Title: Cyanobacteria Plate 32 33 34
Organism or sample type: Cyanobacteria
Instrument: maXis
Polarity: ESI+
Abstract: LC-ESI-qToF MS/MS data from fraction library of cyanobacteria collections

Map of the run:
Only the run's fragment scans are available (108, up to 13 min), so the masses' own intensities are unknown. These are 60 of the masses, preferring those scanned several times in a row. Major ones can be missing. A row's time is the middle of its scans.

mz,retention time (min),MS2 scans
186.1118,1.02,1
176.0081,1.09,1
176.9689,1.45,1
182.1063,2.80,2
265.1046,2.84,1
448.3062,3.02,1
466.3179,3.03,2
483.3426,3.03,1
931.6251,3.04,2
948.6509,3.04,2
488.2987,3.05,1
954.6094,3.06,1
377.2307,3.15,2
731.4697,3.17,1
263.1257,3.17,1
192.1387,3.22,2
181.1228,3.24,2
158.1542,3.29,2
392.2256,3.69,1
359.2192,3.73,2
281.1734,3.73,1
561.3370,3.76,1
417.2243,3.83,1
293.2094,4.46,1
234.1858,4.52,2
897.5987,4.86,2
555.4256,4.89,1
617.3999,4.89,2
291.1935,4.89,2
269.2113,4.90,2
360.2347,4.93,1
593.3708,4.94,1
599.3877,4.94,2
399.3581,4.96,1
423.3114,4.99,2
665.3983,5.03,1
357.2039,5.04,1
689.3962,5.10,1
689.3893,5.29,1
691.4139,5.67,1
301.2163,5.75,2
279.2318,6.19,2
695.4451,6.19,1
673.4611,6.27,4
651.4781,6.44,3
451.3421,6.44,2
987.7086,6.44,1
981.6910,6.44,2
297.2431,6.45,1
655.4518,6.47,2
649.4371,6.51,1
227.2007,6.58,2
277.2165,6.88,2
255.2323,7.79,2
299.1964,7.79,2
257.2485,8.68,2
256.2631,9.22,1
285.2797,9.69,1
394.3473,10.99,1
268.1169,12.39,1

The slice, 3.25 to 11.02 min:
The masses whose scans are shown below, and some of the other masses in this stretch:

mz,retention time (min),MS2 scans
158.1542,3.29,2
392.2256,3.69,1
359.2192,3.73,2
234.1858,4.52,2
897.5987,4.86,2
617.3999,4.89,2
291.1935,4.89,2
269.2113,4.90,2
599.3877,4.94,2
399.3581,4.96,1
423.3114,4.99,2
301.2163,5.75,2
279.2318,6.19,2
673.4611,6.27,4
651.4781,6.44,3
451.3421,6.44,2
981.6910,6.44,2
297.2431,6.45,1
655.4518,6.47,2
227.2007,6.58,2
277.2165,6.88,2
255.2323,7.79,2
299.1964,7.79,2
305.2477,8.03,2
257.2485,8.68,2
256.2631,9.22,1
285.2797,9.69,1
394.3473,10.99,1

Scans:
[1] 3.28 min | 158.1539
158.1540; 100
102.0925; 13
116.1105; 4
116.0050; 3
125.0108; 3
Ion formula C9H20NO+; adduct and structure open. A better scan would help confirm this.

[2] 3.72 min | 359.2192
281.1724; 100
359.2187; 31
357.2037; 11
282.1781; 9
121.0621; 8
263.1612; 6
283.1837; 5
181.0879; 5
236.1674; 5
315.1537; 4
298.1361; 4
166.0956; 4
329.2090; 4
Losses from the precursor: C6H6 to 281.1724. Ranked ion formulas (unconfirmed): C20H32NaO4+, score 0.09.

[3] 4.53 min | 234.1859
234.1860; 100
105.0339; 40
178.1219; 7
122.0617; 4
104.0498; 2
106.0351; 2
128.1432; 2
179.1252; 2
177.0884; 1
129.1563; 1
[M+H]+ of C15H23NO; best candidate, uncertain: N,N-dibutylbenzamide, CCCCN(CCCC)C(=O)c1ccccc1. Class: Benzene and substituted derivatives.
Possible structures for C15H23NO [M+H]+ (probability): N,N-dibutylbenzamide, CCCCN(CCCC)C(=O)c1ccccc1, p=0.51 | not listed, p=0.49
Annotated peaks: 234.1860 C15H24NO+ (precursor) | 178.1219 C11H16NO+ (C4H8 lost) | 128.1432 C8H18N+ | 105.0339 C7H5O+ | 104.0498 C7H6N+

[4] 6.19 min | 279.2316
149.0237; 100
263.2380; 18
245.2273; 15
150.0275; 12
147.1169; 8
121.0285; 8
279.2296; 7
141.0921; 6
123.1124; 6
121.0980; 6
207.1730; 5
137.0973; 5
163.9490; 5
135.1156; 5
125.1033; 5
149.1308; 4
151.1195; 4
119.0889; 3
Best ion formula, uncertain: C18H31O2+. A better scan would help confirm this. Some main peaks are unassigned, so the spectrum may be mixed.

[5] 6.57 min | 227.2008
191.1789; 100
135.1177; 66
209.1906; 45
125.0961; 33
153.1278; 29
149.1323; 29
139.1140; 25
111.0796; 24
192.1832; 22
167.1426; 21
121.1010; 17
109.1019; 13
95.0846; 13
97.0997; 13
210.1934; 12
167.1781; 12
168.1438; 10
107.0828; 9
Tentatively delta-Tetradecalactone, CCCCCCCCCC1CCCC(=O)O1 or a related isomer (C14H26O2, [M+H]+).
Possible structures for C14H26O2 [M+H]+ (probability): delta-Tetradecalactone, CCCCCCCCCC1CCCC(=O)O1, p=0.36 | gamma-Tetradecalactone, CCCCCCCCCCC1CCC(=O)O1, p=0.07 | 8-heptyloxocan-2-one, CCCCCCCC1CCCCCC(=O)O1, p=0.04 | not listed, p=0.53
Annotated peaks: 209.1906 C14H25O+ (H2O lost) | 191.1789 C14H23+ (2 H2O lost) | 167.1426 C11H19O+ (C3H8O lost) | 153.1278 C10H17O+ (C4H10O lost) | 149.1323 C11H17+ | 125.0961 C8H13O+ | 121.1010 C9H13+ | 111.0796 C7H11O+ | 109.1019 C8H13+ | 95.0846 C7H11+

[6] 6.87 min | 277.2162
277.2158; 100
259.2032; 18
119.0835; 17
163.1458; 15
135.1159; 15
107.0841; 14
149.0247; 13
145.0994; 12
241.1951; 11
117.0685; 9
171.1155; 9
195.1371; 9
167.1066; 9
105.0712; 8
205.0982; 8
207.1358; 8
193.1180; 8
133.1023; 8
Ion formula C18H29O2+; adduct and structure open. A better scan would help confirm this.

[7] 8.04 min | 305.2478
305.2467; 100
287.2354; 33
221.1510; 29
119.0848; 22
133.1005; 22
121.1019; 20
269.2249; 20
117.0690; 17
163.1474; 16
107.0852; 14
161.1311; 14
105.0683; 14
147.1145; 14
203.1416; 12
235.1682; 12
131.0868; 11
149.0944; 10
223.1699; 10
A weak lead: FA 20:4, C20H32O2, [M+H]+.
Annotated peaks: 305.2467 C20H33O2+ (precursor) | 287.2354 C20H31O+ (H2O lost) | 269.2249 C20H29+ (2 H2O lost) | 235.1682 C15H23O2+ (C5H10 lost) | 223.1699 C14H23O2+ (C6H10 lost) | 203.1416 C14H19O+ | 163.1474 C12H19+ | 133.1005 C10H13+ | 121.1019 C9H13+ | 119.0848 C9H11+ | 117.0690 C9H9+ | 107.0852 C8H11+

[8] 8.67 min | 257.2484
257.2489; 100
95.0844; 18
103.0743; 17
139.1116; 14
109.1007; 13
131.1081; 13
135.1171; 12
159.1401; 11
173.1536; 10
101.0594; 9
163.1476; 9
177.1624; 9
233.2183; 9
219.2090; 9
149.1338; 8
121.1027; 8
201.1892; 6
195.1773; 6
Likely formula C16H32O2 ([M+H]+, ion C16H33O2+). Class: Fatty Acyls.
Possible structures for C16H32O2 [M+H]+ (probability): Methyl pentadecanoate, CCCCCCCCCCCCCCC(=O)OC, p=0.13 | Tetradecyl acetate, CCCCCCCCCCCCCCOC(C)=O, p=0.08 | not listed, p=0.79
Annotated peaks: 257.2489 C16H33O2+ (precursor) | 173.1536 C10H21O2+ (C6H12 lost) | 139.1116 C9H15O+ | 135.1171 C10H15+ | 109.1007 C8H13+ | 103.0743 C5H11O2+ | 101.0594 C5H9O2+ | 95.0844 C7H11+

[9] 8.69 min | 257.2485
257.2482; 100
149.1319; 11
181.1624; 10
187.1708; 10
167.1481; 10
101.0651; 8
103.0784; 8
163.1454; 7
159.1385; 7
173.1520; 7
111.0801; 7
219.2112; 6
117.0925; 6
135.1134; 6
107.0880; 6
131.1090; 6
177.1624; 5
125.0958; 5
Likely formula C16H32O2 ([M+H]+, ion C16H33O2+).

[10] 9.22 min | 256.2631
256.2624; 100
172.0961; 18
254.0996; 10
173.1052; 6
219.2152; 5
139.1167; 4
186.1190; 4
Best ion formula, uncertain: C16H34NO+. A better scan would help confirm this.

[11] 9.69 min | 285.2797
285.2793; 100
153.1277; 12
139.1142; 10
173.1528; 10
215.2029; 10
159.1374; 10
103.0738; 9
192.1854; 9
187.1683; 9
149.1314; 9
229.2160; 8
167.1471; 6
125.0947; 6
Likely formula C18H36O2 ([M+H]+, ion C18H37O2+). Class: Fatty Acyls.
Possible structures for C18H36O2 [M+H]+ (probability): octan-2-yl decanoate, CCCCCCCCCC(=O)OC(C)CCCCCC, p=0.08 | octyl decanoate, CCCCCCCCCC(=O)OCCCCCCCC, p=0.07 | octan-3-yl decanoate, CCCCCCCCCC(=O)OC(CC)CCCCC, p=0.05 | nonan-3-yl nonanoate, CCCCCCCCC(=O)OC(CC)CCCCCC, p=0.04 | not listed, p=0.76
Annotated peaks: 285.2793 C18H37O2+ (precursor) | 229.2160 C14H29O2+ (C4H8 lost) | 187.1683 C11H23O2+ (C7H14 lost) | 173.1528 C10H21O2+ | 159.1374 C9H19O2+ | 153.1277 C10H17O+ | 149.1314 C11H17+

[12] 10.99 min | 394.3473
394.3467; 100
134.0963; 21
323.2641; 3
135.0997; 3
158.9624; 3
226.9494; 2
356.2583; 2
Likely DODPA, CC(C)(C)CC(C)(C)c1ccc(Nc2ccc(C(C)(C)CC(C)(C)C)cc2)cc1 (C28H43N, [M+H]+). Class: Benzene and substituted derivatives. A better scan would help confirm this.
Possible structures for C28H43N [M+H]+ (probability): DODPA, CC(C)(C)CC(C)(C)c1ccc(Nc2ccc(C(C)(C)CC(C)(C)C)cc2)cc1, p=0.75 | CCC(C)CC(C)(C)c1ccc(Nc2ccc(C(C)(C)CC(C)(C)C)cc2)cc1, p=0.04 | not listed, p=0.21
Annotated peaks: 394.3467 C28H44N+ (precursor) | 134.0963 C9H12N+

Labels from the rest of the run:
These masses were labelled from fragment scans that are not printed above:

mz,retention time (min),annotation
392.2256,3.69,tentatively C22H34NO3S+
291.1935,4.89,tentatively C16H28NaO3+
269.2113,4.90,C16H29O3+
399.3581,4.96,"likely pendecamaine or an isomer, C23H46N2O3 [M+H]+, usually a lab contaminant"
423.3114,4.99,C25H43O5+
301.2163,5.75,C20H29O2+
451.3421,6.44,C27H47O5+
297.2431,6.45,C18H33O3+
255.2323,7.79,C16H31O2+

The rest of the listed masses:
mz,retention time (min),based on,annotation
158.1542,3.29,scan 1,probably C9H20NO+
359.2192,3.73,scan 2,no label
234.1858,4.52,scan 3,"tentatively N,N-dibutylbenzamide, C15H23NO [M+H]+, usually a lab contaminant"
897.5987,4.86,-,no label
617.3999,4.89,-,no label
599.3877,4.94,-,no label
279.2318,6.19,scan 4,tentatively C18H31O2+ (the spectrum may be mixed)
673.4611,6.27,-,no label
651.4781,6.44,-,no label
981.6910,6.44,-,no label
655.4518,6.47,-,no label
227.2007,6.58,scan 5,"tentatively delta-Tetradecalactone or an isomer, C14H26O2 [M+H]+"
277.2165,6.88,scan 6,probably C18H29O2+
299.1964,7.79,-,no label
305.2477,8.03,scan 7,"tentatively FA 20:4, C20H32O2 [M+H]+"
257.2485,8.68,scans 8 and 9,probably C16H32O2 [M+H]+
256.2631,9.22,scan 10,tentatively C16H34NO+
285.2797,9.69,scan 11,probably C18H36O2 [M+H]+
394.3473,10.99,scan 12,"likely DODPA, C28H43N [M+H]+, usually a lab contaminant"